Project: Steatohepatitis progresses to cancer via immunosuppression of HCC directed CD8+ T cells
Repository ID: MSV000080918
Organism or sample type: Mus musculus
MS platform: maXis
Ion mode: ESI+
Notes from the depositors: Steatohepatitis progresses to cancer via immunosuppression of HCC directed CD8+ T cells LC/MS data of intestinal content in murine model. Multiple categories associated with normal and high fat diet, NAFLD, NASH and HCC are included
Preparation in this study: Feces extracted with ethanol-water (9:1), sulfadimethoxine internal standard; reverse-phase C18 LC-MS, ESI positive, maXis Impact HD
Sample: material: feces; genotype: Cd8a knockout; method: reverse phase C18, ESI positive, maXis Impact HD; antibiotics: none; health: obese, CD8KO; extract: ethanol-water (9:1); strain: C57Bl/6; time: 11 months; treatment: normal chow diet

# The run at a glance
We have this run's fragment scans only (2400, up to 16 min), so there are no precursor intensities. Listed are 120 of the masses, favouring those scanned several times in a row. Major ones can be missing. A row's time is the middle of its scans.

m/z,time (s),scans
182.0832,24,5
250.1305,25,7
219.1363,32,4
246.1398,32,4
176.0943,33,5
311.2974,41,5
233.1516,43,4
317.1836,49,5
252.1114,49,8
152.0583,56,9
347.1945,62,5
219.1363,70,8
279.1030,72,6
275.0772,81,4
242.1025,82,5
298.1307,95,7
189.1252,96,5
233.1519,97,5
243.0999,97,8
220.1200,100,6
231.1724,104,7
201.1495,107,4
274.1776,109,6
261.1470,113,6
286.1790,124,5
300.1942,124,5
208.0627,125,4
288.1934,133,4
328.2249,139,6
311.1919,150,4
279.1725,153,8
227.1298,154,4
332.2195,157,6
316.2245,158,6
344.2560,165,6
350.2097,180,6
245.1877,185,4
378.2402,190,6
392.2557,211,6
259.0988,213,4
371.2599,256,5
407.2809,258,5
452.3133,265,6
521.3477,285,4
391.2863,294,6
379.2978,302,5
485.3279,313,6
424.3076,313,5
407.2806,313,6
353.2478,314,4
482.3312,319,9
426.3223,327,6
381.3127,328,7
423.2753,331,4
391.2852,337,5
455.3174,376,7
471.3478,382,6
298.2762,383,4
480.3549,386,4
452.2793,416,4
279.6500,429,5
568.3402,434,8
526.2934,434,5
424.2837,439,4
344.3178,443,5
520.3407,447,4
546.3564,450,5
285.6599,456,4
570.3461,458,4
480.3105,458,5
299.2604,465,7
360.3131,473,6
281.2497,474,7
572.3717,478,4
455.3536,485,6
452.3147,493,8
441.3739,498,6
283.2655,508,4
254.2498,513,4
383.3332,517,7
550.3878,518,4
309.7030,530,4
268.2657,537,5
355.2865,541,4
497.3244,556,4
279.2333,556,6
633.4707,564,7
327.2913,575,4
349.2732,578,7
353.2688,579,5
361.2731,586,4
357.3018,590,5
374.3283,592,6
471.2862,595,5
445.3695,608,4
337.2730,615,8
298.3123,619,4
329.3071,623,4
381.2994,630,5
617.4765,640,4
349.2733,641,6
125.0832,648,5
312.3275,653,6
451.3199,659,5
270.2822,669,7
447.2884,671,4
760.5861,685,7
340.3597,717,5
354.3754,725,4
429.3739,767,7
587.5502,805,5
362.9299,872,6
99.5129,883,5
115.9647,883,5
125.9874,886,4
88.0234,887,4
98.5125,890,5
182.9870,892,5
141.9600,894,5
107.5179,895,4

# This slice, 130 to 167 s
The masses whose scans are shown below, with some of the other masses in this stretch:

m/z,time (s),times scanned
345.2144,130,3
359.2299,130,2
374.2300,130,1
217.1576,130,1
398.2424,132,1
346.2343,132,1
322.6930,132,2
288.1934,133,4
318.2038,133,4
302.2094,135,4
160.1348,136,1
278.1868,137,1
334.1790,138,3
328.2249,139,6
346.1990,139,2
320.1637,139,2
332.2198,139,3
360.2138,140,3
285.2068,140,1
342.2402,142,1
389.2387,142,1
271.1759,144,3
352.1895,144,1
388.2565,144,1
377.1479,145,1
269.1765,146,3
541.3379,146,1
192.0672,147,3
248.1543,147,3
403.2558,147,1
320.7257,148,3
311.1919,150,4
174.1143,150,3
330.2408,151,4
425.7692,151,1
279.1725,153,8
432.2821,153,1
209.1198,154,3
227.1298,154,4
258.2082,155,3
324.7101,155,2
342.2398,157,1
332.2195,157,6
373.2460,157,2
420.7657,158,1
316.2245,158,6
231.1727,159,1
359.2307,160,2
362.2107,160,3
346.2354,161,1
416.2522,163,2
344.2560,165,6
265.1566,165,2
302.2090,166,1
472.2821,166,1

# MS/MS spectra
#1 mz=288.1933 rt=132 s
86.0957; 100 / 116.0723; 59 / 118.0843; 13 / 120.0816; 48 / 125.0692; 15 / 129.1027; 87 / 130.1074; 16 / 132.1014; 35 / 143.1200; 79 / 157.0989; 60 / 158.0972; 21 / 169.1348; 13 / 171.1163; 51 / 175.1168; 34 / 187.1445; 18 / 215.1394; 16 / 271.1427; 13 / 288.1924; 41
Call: Ion C13H26N3O4+, likely [M+H]+ of C13H25N3O4; structure open.
Peak formulas, by exact mass:
- 86.0957: C5H12N+
- 116.0723: C5H10NO2+
- 120.0816: C8H10N+
- 129.1027: C6H13N2O+
- 132.1014: C6H14NO2+
- 143.1200: C7H15N2O+
- 157.0989: C7H13N2O2+
- 158.0972: C11H12N+
- 169.1348: C9H17N2O+
- 187.1445: C9H19N2O2+
- 215.1394: C10H19N2O3+ (C3H7NO lost)
- 288.1924: C13H26N3O4+ precursor
Possible structures for C13H25N3O4 [M+H]+ (probability):
- 16% Gly-Val-Leu, CC(C)CC(NC(=O)C(NC(=O)CN)C(C)C)C(=O)O
- 11% Gly-Leu-Val, CC(C)CC(NC(=O)CN)C(=O)NC(C(=O)O)C(C)C
- 9% Gly-Val-Ile, CCC(C)C(NC(=O)C(NC(=O)CN)C(C)C)C(=O)O
- 7% Gly-Ile-Val, CCC(C)C(NC(=O)CN)C(=O)NC(C(=O)O)C(C)C
- 57% other

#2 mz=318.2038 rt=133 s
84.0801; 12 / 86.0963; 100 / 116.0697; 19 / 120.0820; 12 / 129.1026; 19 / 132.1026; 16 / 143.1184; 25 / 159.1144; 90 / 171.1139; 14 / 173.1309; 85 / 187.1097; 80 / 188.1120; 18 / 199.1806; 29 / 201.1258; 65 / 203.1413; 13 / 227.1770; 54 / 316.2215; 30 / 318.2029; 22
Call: Ion C14H28N3O5+, likely [M+H]+ of C14H27N3O5; structure open. Likely class: Carboxylic acids and derivatives.
Peak formulas, by exact mass:
- 84.0801: C5H10N+
- 86.0963: C5H12N+
- 116.0697: C5H10NO2+
- 120.0820: C8H10N+
- 129.1026: C6H13N2O+
- 132.1026: C6H14NO2+
- 143.1184: C7H15N2O+
- 159.1144: C7H15N2O2+
- 171.1139: C8H15N2O2+
- 173.1309: C8H17N2O2+
- 187.1097: C8H15N2O3+
- 199.1806: C11H23N2O+
- 201.1258: C9H17N2O3+
- 203.1413: C9H19N2O3+
- 227.1770: C12H23N2O2+ (C2H5NO3 lost)
- 318.2029: C14H28N3O5+ precursor

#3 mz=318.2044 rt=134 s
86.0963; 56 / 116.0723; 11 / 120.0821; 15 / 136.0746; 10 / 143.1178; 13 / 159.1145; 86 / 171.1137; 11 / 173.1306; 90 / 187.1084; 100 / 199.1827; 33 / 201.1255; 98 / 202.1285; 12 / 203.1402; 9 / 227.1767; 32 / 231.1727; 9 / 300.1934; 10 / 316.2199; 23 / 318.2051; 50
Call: Ion C14H28N3O5+, likely [M+H]+ of C14H27N3O5; structure open. Likely class: Carboxylic acids and derivatives.
Peak formulas, by exact mass:
- 86.0963: C5H12N+
- 116.0723: C5H10NO2+
- 120.0821: C8H10N+
- 143.1178: C7H15N2O+
- 159.1145: C7H15N2O2+
- 171.1137: C8H15N2O2+
- 173.1306: C8H17N2O2+
- 187.1084: C8H15N2O3+
- 199.1827: C11H23N2O+
- 201.1255: C9H17N2O3+
- 203.1402: C9H19N2O3+
- 227.1767: C12H23N2O2+ (C2H5NO3 lost)
- 231.1727: C11H23N2O3+ (C3H5NO2 lost)
- 300.1934: C14H26N3O4+ (H2O lost)
- 318.2051: C14H28N3O5+ precursor

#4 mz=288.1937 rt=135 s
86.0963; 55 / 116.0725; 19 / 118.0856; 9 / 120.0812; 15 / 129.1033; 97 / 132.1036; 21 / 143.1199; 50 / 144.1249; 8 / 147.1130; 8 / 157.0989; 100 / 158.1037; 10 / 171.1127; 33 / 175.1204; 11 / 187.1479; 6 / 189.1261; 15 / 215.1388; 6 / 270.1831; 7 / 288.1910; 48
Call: Ion C13H26N3O4+, likely [M+H]+ of C13H25N3O4; structure open.
Peak formulas, by exact mass:
- 86.0963: C5H12N+
- 116.0725: C5H10NO2+
- 118.0856: C5H12NO2+
- 120.0812: C8H10N+
- 129.1033: C6H13N2O+
- 132.1036: C6H14NO2+
- 143.1199: C7H15N2O+
- 147.1130: C6H15N2O2+
- 157.0989: C7H13N2O2+
- 171.1127: C8H15N2O2+
- 189.1261: C8H17N2O3+ (C5H9NO lost)
- 215.1388: C10H19N2O3+ (C3H7NO lost)
- 270.1831: C13H24N3O3+ (H2O lost)
- 288.1910: C13H26N3O4+ precursor

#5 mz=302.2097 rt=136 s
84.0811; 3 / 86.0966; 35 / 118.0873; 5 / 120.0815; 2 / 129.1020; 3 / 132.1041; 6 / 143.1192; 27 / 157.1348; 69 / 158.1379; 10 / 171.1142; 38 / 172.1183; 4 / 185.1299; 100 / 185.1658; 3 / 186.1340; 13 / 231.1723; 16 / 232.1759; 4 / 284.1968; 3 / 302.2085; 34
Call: Ion C14H28N3O4+, likely [M+H]+ of C14H27N3O4; structure open.
Peak formulas, by exact mass:
- 86.0966: C5H12N+
- 118.0873: C5H12NO2+
- 132.1041: C6H14NO2+
- 143.1192: C7H15N2O+
- 157.1348: C8H17N2O+
- 171.1142: C8H15N2O2+
- 185.1299: C9H17N2O2+
- 231.1723: C11H23N2O3+ (C3H5NO lost)
- 302.2085: C14H28N3O4+ precursor
Possible structures for C14H27N3O4 [M+H]+ (probability):
- 18% Ala-Leu-Val, CC(C)CC(NC(=O)C(C)N)C(=O)NC(C(=O)O)C(C)C
- 9% Ala-Ile-Val, CCC(C)C(NC(=O)C(C)N)C(=O)NC(C(=O)O)C(C)C
- 3% Ala-Val-Leu, CC(C)CC(NC(=O)C(NC(=O)C(C)N)C(C)C)C(=O)O
- 70% other

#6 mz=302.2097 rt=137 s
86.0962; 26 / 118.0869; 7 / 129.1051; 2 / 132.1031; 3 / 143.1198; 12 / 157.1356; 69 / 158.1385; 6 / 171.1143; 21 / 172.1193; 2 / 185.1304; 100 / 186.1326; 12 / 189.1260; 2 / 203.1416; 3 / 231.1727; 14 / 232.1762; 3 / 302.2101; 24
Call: Ion C14H28N3O4+, likely [M+H]+ of C14H27N3O4; structure open.
Peak formulas, by exact mass:
- 86.0962: C5H12N+
- 118.0869: C5H12NO2+
- 143.1198: C7H15N2O+
- 157.1356: C8H17N2O+
- 171.1143: C8H15N2O2+
- 185.1304: C9H17N2O2+
- 231.1727: C11H23N2O3+ (C3H5NO lost)
- 302.2101: C14H28N3O4+ precursor
Possible structures for C14H27N3O4 [M+H]+ (probability):
- 18% Ala-Leu-Val, CC(C)CC(NC(=O)C(C)N)C(=O)NC(C(=O)O)C(C)C
- 9% Ala-Ile-Val, CCC(C)C(NC(=O)C(C)N)C(=O)NC(C(=O)O)C(C)C
- 3% Ala-Val-Leu, CC(C)CC(NC(=O)C(NC(=O)C(C)N)C(C)C)C(=O)O
- 70% other

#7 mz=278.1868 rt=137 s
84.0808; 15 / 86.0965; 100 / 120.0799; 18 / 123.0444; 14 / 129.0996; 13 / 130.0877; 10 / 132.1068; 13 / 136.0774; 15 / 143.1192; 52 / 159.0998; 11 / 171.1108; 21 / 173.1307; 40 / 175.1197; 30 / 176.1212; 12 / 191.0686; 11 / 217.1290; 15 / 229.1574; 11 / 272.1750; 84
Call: By mass alone: 86.0965 C5H12N+, 84.0808 C5H10N+. Possible markers: 86.0965 (leucine or isoleucine immonium).

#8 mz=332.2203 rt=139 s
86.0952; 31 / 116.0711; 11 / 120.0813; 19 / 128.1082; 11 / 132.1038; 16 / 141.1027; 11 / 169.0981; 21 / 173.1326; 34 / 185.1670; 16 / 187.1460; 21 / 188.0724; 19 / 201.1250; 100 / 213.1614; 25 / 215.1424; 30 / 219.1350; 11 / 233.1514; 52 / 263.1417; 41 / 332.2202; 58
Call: Ion C15H30N3O5+, likely [M+H]+ of C15H29N3O5; structure open.
Peak formulas, by exact mass:
- 86.0952: C5H12N+
- 116.0711: C5H10NO2+
- 120.0813: C8H10N+
- 128.1082: C7H14NO+
- 132.1038: C6H14NO2+
- 141.1027: C7H13N2O+
- 169.0981: C8H13N2O2+
- 173.1326: C13H17+
- 185.1670: C10H21N2O+
- 187.1460: C9H19N2O2+
- 201.1250: C9H17N2O3+
- 213.1614: C11H21N2O2+
- 219.1350: C9H19N2O4+
- 233.1514: C10H21N2O4+ (C5H9NO lost)
- 332.2202: C15H30N3O5+ precursor

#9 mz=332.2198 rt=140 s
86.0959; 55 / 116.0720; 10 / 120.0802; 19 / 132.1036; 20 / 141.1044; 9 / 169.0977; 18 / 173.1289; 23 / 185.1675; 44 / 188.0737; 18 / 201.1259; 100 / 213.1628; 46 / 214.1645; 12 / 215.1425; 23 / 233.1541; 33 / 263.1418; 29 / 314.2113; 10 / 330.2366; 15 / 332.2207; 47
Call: Ion C15H30N3O5+, likely [M+H]+ of C15H29N3O5; structure open.
Peak formulas, by exact mass:
- 86.0959: C5H12N+
- 116.0720: C5H10NO2+
- 120.0802: C8H10N+
- 132.1036: C6H14NO2+
- 141.1044: C7H13N2O+
- 169.0977: C8H13N2O2+
- 173.1289: C8H17N2O2+
- 185.1675: C10H21N2O+
- 201.1259: C9H17N2O3+
- 213.1628: C11H21N2O2+
- 314.2113: C15H28N3O4+ (H2O lost)
- 332.2207: C15H30N3O5+ precursor

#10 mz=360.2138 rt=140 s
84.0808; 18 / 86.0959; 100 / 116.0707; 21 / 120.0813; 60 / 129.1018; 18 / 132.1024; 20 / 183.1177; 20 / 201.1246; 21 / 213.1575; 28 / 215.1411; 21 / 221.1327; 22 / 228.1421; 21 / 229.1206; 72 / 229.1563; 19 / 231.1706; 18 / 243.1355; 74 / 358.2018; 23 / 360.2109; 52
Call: Ion C16H30N3O6+, likely [M+H]+ of C16H29N3O6; structure open.
Peak formulas, by exact mass:
- 84.0808: C5H10N+
- 86.0959: C5H12N+
- 116.0707: C5H10NO2+
- 120.0813: C8H10N+
- 129.1018: C6H13N2O+
- 132.1024: C6H14NO2+
- 183.1177: C14H15+
- 201.1246: C9H17N2O3+
- 215.1411: C10H19N2O3+
- 228.1421: C15H18NO+
- 229.1206: C10H17N2O4+
- 229.1563: C11H21N2O3+
- 231.1706: C11H23N2O3+
- 243.1355: C11H19N2O4+
- 360.2109: C16H30N3O6+ precursor

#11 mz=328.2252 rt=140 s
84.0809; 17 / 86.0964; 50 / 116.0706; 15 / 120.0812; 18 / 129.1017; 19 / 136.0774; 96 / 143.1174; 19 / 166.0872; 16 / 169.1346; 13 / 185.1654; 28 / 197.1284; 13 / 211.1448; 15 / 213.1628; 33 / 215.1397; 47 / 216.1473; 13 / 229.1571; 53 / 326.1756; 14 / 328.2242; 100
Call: Ion C16H30N3O4+, likely [M+H]+ of C16H29N3O4; structure open.
Peak formulas, by exact mass:
- 84.0809: C5H10N+
- 86.0964: C5H12N+
- 116.0706: C5H10NO2+
- 120.0812: C8H10N+
- 129.1017: C6H13N2O+
- 136.0774: C8H10NO+
- 143.1174: C7H15N2O+
- 166.0872: C9H12NO2+
- 169.1346: C9H17N2O+
- 185.1654: C10H21N2O+
- 197.1284: C10H17N2O2+
- 211.1448: C11H19N2O2+
- 213.1628: C11H21N2O2+
- 215.1397: C10H19N2O3+
- 229.1571: C11H21N2O3+ (C5H9NO lost)
- 328.2242: C16H30N3O4+ precursor
Possible structures for C16H29N3O4 [M+H]+ (probability):
- 24% CCC(C)C(NC(=O)C1CCCN1C(=O)C(N)C(C)C)C(=O)O
- 17% Diprotin B, CC(C)CC(NC(=O)C1CCCN1C(=O)C(N)C(C)C)C(=O)O
- 7% Ile-Pro-Val, CCC(C)C(N)C(=O)N1CCCC1C(=O)NC(C(=O)O)C(C)C
- 52% other

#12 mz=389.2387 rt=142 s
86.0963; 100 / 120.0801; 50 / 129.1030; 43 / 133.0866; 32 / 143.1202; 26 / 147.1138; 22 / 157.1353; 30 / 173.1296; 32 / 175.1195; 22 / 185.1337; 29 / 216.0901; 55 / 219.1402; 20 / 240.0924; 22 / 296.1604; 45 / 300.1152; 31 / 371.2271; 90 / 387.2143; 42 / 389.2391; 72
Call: Ion C17H33N4O6+, likely [M+H]+ of C17H32N4O6; structure open. Likely class: Polypeptides. This scan alone may not settle the call.
Peak formulas, by exact mass:
- 86.0963: C5H12N+
- 120.0801: C8H10N+
- 129.1030: C6H13N2O+
- 133.0866: C6H13O3+
- 143.1202: C7H15N2O+
- 147.1138: C6H15N2O2+
- 157.1353: C8H17N2O+
- 173.1296: C8H17N2O2+
- 175.1195: C6H15N4O2+
- 185.1337: C14H17+
- 216.0901: C9H14NO5+
- 219.1402: C14H19O2+
- 296.1604: C14H22N3O4+
- 371.2271: C17H31N4O5+ (H2O lost)
- 389.2391: C17H33N4O6+ precursor

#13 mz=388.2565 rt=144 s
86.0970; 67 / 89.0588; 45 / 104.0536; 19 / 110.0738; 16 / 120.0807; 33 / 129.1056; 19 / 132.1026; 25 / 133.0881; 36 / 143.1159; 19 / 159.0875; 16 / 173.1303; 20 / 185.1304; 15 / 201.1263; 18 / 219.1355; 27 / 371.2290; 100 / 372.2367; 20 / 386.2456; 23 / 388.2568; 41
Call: Ion formula C16H38NO9+; adduct and structure open. This scan alone may not settle the call.
Peak formulas, by exact mass:
- 89.0588: C4H9O2+
- 133.0881: C6H13O3+
- 201.1263: C14H17O+
- 371.2290: C16H35O9+ (NH3 lost)
- 388.2568: C16H38NO9+ precursor

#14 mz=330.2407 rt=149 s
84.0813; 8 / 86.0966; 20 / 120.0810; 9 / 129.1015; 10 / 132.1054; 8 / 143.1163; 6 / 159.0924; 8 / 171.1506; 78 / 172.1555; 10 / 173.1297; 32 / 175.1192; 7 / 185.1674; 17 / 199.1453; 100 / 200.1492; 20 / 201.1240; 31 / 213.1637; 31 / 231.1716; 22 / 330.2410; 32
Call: Ion C16H32N3O4+, likely [M+H]+ of C16H31N3O4; structure open.
Peak formulas, by exact mass:
- 84.0813: C5H10N+
- 86.0966: C5H12N+
- 120.0810: C8H10N+
- 129.1015: C6H13N2O+
- 159.0924: C10H11N2+
- 171.1506: C9H19N2O+
- 173.1297: C8H17N2O2+
- 185.1674: C10H21N2O+
- 199.1453: C10H19N2O2+
- 201.1240: C9H17N2O3+
- 231.1716: C11H23N2O3+ (C5H9NO lost)
- 330.2410: C16H32N3O4+ precursor
Possible structures for C16H31N3O4 [M+H]+ (probability):
- 16% Val-Val-Ile, CCC(C)C(NC(=O)C(NC(=O)C(N)C(C)C)C(C)C)C(=O)O
- 12% Val-Val-Leu, CC(C)CC(NC(=O)C(NC(=O)C(N)C(C)C)C(C)C)C(=O)O
- 72% other

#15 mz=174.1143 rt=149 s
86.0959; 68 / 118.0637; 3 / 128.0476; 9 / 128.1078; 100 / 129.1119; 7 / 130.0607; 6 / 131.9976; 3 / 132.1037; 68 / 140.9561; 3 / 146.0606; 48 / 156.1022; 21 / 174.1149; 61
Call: N-acetyl-l-leucine, C8H15NO3, [M+H]+, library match (level 2). SMILES CC(=O)NC(CC(C)C)C(=O)O Isomers are not excluded. Class: Carboxylic acids and derivatives.
Peak formulas, by exact mass:
- 86.0959: C5H12N+ (C3H4O3 lost)
- 128.1078: C7H14NO+ (CH2O2 lost)
- 132.1037: C6H14NO2+ (C2H2O lost)
- 156.1022: C8H14NO2+ (H2O lost)
- 174.1149: C8H16NO3+ precursor

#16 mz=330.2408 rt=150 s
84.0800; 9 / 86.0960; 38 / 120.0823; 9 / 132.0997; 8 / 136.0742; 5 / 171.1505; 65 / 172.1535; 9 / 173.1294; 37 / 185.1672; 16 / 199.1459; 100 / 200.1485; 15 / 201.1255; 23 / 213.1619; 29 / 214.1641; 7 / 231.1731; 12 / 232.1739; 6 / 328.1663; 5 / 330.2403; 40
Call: Ion C16H32N3O4+, likely [M+H]+ of C16H31N3O4; structure open.
Peak formulas, by exact mass:
- 84.0800: C5H10N+
- 86.0960: C5H12N+
- 120.0823: C8H10N+
- 171.1505: C9H19N2O+
- 173.1294: C8H17N2O2+
- 185.1672: C10H21N2O+
- 199.1459: C10H19N2O2+
- 201.1255: C9H17N2O3+
- 213.1619: C11H21N2O2+
- 231.1731: C11H23N2O3+ (C5H9NO lost)
- 330.2403: C16H32N3O4+ precursor
Possible structures for C16H31N3O4 [M+H]+ (probability):
- 16% Val-Val-Ile, CCC(C)C(NC(=O)C(NC(=O)C(N)C(C)C)C(C)C)C(=O)O
- 12% Val-Val-Leu, CC(C)CC(NC(=O)C(NC(=O)C(N)C(C)C)C(C)C)C(=O)O
- 72% other

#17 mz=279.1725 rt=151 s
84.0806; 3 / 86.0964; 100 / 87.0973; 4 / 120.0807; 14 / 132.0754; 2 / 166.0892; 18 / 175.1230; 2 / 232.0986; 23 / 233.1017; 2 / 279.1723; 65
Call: Ion C15H23N2O3+, likely [M+H]+ of C15H22N2O3; structure open. Likely class: Carboxylic acids and derivatives.
Peak formulas, by exact mass:
- 86.0964: C5H12N+
- 120.0807: C8H10N+
- 166.0892: C9H12NO2+
- 279.1723: C15H23N2O3+ precursor
Possible structures for C15H22N2O3 [M+H]+ (probability):
- 17% H-Leu-Phe-OH, CC(C)CC(N)C(=O)NC(Cc1ccccc1)C(=O)O
- 13% H-Ile-Phe, CCC(C)C(N)C(=O)NC(Cc1ccccc1)C(=O)O
- 70% other

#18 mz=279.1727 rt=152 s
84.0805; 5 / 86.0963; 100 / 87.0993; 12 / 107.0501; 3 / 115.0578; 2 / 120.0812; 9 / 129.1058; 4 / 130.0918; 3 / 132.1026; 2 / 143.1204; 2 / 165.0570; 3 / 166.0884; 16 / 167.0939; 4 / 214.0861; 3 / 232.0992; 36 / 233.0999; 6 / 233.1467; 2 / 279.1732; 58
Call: Ion C15H23N2O3+, likely [M+H]+ of C15H22N2O3; structure open. Likely class: Carboxylic acids and derivatives.
Peak formulas, by exact mass:
- 84.0805: C5H10N+
- 86.0963: C5H12N+
- 120.0812: C8H10N+
- 166.0884: C9H12NO2+
- 279.1732: C15H23N2O3+ precursor
Possible structures for C15H22N2O3 [M+H]+ (probability):
- 10% H-Leu-Phe-OH, CC(C)CC(N)C(=O)NC(Cc1ccccc1)C(=O)O
- 9% H-Ile-Phe, CCC(C)C(N)C(=O)NC(Cc1ccccc1)C(=O)O
- 81% other

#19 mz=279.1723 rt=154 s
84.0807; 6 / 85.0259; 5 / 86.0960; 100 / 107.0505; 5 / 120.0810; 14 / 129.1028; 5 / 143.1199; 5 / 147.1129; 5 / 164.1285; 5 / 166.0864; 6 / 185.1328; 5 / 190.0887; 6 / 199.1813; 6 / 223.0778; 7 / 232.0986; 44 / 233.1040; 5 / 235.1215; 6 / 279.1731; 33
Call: Ion C15H23N2O3+, likely [M+H]+ of C15H22N2O3; structure open. Likely class: Carboxylic acids and derivatives.
Peak formulas, by exact mass:
- 84.0807: C5H10N+
- 86.0960: C5H12N+
- 107.0505: C7H7O+
- 120.0810: C8H10N+
- 129.1028: C6H13N2O+
- 143.1199: C7H15N2O+
- 147.1129: C6H15N2O2+
- 164.1285: C7H18NO3+
- 166.0864: C9H12NO2+
- 185.1328: C14H17+ (CH6N2O3 lost)
- 190.0887: C11H12NO2+ (C4H11NO lost)
- 279.1731: C15H23N2O3+ precursor
Possible structures for C15H22N2O3 [M+H]+ (probability):
- 16% H-Ile-Phe, CCC(C)C(N)C(=O)NC(Cc1ccccc1)C(=O)O
- 15% H-Leu-Phe-OH, CC(C)CC(N)C(=O)NC(Cc1ccccc1)C(=O)O
- 69% other

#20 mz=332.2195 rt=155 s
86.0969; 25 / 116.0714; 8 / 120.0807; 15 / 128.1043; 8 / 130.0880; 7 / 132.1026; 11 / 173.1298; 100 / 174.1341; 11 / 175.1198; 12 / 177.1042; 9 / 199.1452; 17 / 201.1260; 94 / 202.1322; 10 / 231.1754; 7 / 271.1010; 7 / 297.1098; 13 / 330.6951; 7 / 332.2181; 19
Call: Ion C15H30N3O5+, likely [M+H]+ of C15H29N3O5; structure open. Likely class: Carboxylic acids and derivatives.
Peak formulas, by exact mass:
- 86.0969: C5H12N+
- 116.0714: C5H10NO2+
- 120.0807: C8H10N+
- 130.0880: C6H12NO2+
- 132.1026: C6H14NO2+
- 173.1298: C8H17N2O2+
- 177.1042: C10H13N2O+
- 199.1452: C10H19N2O2+
- 201.1260: C9H17N2O3+
- 332.2181: C15H30N3O5+ precursor
Possible structures for C15H29N3O5 [M+H]+ (probability):
- 23% Ser-Leu-Leu, CC(C)CC(NC(=O)C(CC(C)C)NC(=O)C(N)CO)C(=O)O
- 9% Ser-Leu-Ile, CCC(C)C(NC(=O)C(CC(C)C)NC(=O)C(N)CO)C(=O)O
- 7% Ser-Ile-Leu, CCC(C)C(NC(=O)C(N)CO)C(=O)NC(CC(C)C)C(=O)O
- 5% Ser-Ile-Ile, CCC(C)C(NC(=O)C(NC(=O)C(N)CO)C(C)CC)C(=O)O
- 56% other

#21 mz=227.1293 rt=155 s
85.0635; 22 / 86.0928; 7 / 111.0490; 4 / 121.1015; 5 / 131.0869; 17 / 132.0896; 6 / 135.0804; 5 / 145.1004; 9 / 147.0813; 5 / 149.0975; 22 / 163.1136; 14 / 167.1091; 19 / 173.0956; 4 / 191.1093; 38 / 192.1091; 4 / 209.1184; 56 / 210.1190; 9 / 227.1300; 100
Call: Likely 12-hydroxyjasmonic acid, O=C(O)CC1CCC(=O)C1CC=CCCO or a close isomer (C12H18O4, [M+H]+).
Peak formulas, by exact mass:
- 85.0635: C5H9O+
- 121.1015: C9H13+
- 131.0869: C10H11+
- 135.0804: C9H11O+ (C3H8O3 lost)
- 145.1004: C11H13+
- 147.0813: C10H11O+
- 149.0975: C10H13O+ (C2H6O3 lost)
- 163.1136: C11H15O+ (CH2O2 + H2O lost)
- 167.1091: C10H15O2+ (C2H4O2 lost)
- 173.0956: C12H13O+ (3 H2O lost)
- 191.1093: C12H15O2+ (2 H2O lost)
- 209.1184: C12H17O3+ (H2O lost)
- 227.1300: C12H19O4+ precursor
Possible structures for C12H18O4 [M+H]+ (probability):
- 46% 12-hydroxyjasmonic acid, O=C(O)CC1CCC(=O)C1CC=CCCO
- 3% 4'-hydroxyjasmonic acid, CC(O)C=CCC1C(=O)CCC1CC(=O)O
- 51% other

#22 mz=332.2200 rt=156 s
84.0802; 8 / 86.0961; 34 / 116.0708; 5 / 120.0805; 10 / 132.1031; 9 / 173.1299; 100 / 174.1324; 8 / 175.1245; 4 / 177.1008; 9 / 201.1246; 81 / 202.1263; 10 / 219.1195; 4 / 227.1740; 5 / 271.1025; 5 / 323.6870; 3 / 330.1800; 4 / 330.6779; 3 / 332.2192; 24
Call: Ion C15H30N3O5+, likely [M+H]+ of C15H29N3O5; structure open. Likely class: Carboxylic acids and derivatives.
Peak formulas, by exact mass:
- 84.0802: C5H10N+
- 86.0961: C5H12N+
- 116.0708: C5H10NO2+
- 120.0805: C8H10N+
- 132.1031: C6H14NO2+
- 173.1299: C8H17N2O2+
- 175.1245: C11H15N2+
- 201.1246: C9H17N2O3+
- 332.2192: C15H30N3O5+ precursor
Possible structures for C15H29N3O5 [M+H]+ (probability):
- 23% Ser-Leu-Leu, CC(C)CC(NC(=O)C(CC(C)C)NC(=O)C(N)CO)C(=O)O
- 9% Ser-Leu-Ile, CCC(C)C(NC(=O)C(CC(C)C)NC(=O)C(N)CO)C(=O)O
- 7% Ser-Ile-Leu, CCC(C)C(NC(=O)C(N)CO)C(=O)NC(CC(C)C)C(=O)O
- 5% Ser-Ile-Ile, CCC(C)C(NC(=O)C(NC(=O)C(N)CO)C(C)CC)C(=O)O
- 56% other

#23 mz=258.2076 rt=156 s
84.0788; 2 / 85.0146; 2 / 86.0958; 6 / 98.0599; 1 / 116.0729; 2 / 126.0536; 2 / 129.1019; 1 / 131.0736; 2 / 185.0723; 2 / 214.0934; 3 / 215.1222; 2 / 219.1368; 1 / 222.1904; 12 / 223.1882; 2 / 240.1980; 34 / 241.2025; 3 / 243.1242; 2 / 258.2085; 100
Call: Best ion formula, uncertain: C14H28NO3+.
Peak formulas, by exact mass:
- 86.0958: C5H12N+
- 116.0729: C5H10NO2+
- 240.1980: C14H26NO2+ (H2O lost)
- 258.2085: C14H28NO3+ precursor

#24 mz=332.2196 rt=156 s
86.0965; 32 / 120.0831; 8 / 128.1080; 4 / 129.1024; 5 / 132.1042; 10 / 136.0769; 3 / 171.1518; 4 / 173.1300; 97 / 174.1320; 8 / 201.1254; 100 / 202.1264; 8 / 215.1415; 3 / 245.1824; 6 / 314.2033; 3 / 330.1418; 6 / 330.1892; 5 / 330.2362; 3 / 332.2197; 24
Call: Ion C15H30N3O5+, likely [M+H]+ of C15H29N3O5; structure open. Likely class: Carboxylic acids and derivatives.
Peak formulas, by exact mass:
- 86.0965: C5H12N+
- 120.0831: C8H10N+
- 128.1080: C7H14NO+
- 129.1024: C6H13N2O+
- 132.1042: C6H14NO2+
- 171.1518: C9H19N2O+
- 173.1300: C8H17N2O2+
- 201.1254: C9H17N2O3+
- 332.2197: C15H30N3O5+ precursor
Possible structures for C15H29N3O5 [M+H]+ (probability):
- 23% Ser-Leu-Leu, CC(C)CC(NC(=O)C(CC(C)C)NC(=O)C(N)CO)C(=O)O
- 9% Ser-Leu-Ile, CCC(C)C(NC(=O)C(CC(C)C)NC(=O)C(N)CO)C(=O)O
- 7% Ser-Ile-Leu, CCC(C)C(NC(=O)C(N)CO)C(=O)NC(CC(C)C)C(=O)O
- 5% Ser-Ile-Ile, CCC(C)C(NC(=O)C(NC(=O)C(N)CO)C(C)CC)C(=O)O
- 56% other

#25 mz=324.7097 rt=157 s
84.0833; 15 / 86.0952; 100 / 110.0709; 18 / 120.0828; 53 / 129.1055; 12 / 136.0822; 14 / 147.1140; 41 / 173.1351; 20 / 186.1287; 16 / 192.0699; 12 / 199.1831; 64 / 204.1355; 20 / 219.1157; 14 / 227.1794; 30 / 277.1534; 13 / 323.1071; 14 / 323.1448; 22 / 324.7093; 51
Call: By mass alone: 86.0952 C5H12N+. Possible markers: 86.0952 (leucine or isoleucine immonium).

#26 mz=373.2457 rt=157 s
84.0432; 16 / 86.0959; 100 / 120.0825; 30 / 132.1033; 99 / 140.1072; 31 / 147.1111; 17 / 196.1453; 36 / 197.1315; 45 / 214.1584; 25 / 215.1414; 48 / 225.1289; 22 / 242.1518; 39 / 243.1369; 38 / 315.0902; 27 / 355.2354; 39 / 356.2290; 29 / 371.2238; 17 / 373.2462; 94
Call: Best ion formula, uncertain: C17H33N4O5+. This scan alone may not settle the call.
Peak formulas, by exact mass:
- 86.0959: C5H12N+
- 120.0825: C8H10N+
- 132.1033: C6H14NO2+
- 140.1072: C8H14NO+
- 196.1453: C10H18N3O+
- 215.1414: C10H19N2O3+
- 242.1518: C11H20N3O3+
- 355.2354: C17H31N4O4+ (H2O lost)
- 373.2462: C17H33N4O5+ precursor

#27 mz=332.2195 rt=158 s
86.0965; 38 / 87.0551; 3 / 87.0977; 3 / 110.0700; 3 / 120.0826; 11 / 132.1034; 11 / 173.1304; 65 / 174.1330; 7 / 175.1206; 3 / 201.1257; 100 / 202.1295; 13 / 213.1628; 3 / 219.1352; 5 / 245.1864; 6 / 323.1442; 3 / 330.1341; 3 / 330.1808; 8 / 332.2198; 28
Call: Ion C15H30N3O5+, likely [M+H]+ of C15H29N3O5; structure open. Likely class: Carboxylic acids and derivatives.
Peak formulas, by exact mass:
- 86.0965: C5H12N+
- 120.0826: C8H10N+
- 132.1034: C6H14NO2+
- 173.1304: C8H17N2O2+
- 201.1257: C9H17N2O3+
- 219.1352: C9H19N2O4+
- 245.1864: C12H25N2O3+ (C3H5NO2 lost)
- 332.2198: C15H30N3O5+ precursor
Possible structures for C15H29N3O5 [M+H]+ (probability):
- 23% Ser-Leu-Leu, CC(C)CC(NC(=O)C(CC(C)C)NC(=O)C(N)CO)C(=O)O
- 9% Ser-Leu-Ile, CCC(C)C(NC(=O)C(CC(C)C)NC(=O)C(N)CO)C(=O)O
- 7% Ser-Ile-Leu, CCC(C)C(NC(=O)C(N)CO)C(=O)NC(CC(C)C)C(=O)O
- 5% Ser-Ile-Ile, CCC(C)C(NC(=O)C(NC(=O)C(N)CO)C(C)CC)C(=O)O
- 56% other

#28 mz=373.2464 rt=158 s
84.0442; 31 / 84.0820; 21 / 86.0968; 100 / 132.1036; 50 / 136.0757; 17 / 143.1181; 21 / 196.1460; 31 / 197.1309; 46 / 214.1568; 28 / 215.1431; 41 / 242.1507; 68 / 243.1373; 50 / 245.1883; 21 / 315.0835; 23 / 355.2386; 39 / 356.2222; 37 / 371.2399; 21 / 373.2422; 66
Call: Ion C17H33N4O5+, likely [M+H]+ of C17H32N4O5; structure open.
Peak formulas, by exact mass:
- 84.0442: C4H6NO+
- 84.0820: C5H10N+
- 86.0968: C5H12N+
- 132.1036: C6H14NO2+
- 136.0757: C8H10NO+
- 143.1181: C7H15N2O+
- 196.1460: C10H18N3O+
- 197.1309: C10H17N2O2+
- 214.1568: C10H20N3O2+
- 215.1431: C15H19O+
- 242.1507: C11H20N3O3+
- 245.1883: C12H25N2O3+
- 355.2386: C17H31N4O4+ (H2O lost)
- 356.2222: C17H30N3O5+ (NH3 lost)

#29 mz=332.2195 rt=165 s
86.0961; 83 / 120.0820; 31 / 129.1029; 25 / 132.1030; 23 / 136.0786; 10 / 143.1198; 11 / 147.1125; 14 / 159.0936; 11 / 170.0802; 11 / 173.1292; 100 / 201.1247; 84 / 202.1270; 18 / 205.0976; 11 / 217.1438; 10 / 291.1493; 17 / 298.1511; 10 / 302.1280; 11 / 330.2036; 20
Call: Best ion formula, uncertain: C15H30N3O5+.
Peak formulas, by exact mass:
- 86.0961: C5H12N+
- 120.0820: C8H10N+
- 129.1029: C6H13N2O+
- 132.1030: C6H14NO2+
- 143.1198: C7H15N2O+
- 147.1125: C6H15N2O2+
- 159.0936: C10H11N2+
- 170.0802: C8H12NO3+
- 173.1292: C8H17N2O2+
- 201.1247: C9H17N2O3+
- 217.1438: C11H21O4+
Possible structures for C15H29N3O5 [M+H]+ (probability):
- 14% Ser-Leu-Leu, CC(C)CC(NC(=O)C(CC(C)C)NC(=O)C(N)CO)C(=O)O
- 14% Ser-Ile-Ile, CCC(C)C(NC(=O)C(NC(=O)C(N)CO)C(C)CC)C(=O)O
- 11% Ser-Ile-Leu, CCC(C)C(NC(=O)C(N)CO)C(=O)NC(CC(C)C)C(=O)O
- 6% Ile-Ser-Ile, CCC(C)C(N)C(=O)NC(CO)C(=O)NC(C(=O)O)C(C)CC
- 6% Ser-Leu-Ile, CCC(C)C(NC(=O)C(CC(C)C)NC(=O)C(N)CO)C(=O)O
- 49% other

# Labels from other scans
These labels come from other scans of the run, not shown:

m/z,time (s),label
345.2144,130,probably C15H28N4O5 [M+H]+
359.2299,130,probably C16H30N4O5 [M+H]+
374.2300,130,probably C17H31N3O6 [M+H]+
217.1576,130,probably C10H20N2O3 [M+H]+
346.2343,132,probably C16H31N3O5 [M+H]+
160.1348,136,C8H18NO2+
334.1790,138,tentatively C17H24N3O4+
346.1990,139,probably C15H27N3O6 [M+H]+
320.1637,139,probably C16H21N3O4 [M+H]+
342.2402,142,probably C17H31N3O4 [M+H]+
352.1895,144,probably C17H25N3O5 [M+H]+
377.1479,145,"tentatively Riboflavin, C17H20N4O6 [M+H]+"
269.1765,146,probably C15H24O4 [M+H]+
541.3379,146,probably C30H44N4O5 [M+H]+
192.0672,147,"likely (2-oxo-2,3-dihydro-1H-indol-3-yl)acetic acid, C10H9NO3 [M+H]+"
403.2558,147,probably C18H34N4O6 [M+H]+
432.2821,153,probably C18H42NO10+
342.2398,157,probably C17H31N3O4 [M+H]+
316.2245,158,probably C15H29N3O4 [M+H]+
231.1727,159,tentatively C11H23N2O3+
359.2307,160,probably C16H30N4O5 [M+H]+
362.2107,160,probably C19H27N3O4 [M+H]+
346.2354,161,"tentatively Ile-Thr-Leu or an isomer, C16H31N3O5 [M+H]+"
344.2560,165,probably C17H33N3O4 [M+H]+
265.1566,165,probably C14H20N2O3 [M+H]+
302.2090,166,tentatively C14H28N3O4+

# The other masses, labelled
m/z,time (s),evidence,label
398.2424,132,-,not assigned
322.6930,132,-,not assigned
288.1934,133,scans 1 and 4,probably C13H25N3O4 [M+H]+
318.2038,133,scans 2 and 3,probably C14H27N3O5 [M+H]+
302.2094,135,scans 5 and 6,probably C14H27N3O4 [M+H]+
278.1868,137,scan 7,not assigned
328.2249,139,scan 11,probably C16H29N3O4 [M+H]+
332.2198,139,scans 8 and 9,probably C15H29N3O5 [M+H]+
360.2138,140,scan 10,probably C16H29N3O6 [M+H]+
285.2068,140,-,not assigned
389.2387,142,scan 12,probably C17H32N4O6 [M+H]+
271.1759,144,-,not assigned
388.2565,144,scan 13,probably C16H38NO9+
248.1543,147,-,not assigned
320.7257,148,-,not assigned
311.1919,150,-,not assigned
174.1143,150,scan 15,"putatively N-acetyl-l-leucine or an isomer, C8H15NO3 [M+H]+"
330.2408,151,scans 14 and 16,probably C16H31N3O4 [M+H]+
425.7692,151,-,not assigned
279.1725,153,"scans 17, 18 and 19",probably C15H22N2O3 [M+H]+
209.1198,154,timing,probably [M+H-H2O]+ of the molecule that gives 227.1298 (likely 12-hydroxyjasmonic acid or an isomer)
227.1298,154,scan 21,"likely 12-hydroxyjasmonic acid or an isomer, C12H18O4 [M+H]+"
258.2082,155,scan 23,tentatively C14H28NO3+
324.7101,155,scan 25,not assigned
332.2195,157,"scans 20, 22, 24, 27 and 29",probably C15H29N3O5 [M+H]+
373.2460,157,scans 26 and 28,probably C17H32N4O5 [M+H]+
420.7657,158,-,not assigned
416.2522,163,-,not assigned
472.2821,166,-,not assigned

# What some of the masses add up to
- At 154 s, 2 masses probably come from one molecule, likely 12-hydroxyjasmonic acid or an isomer (C12H18O4): 227.1298 [M+H]+ and 209.1198 [M+H-H2O]+.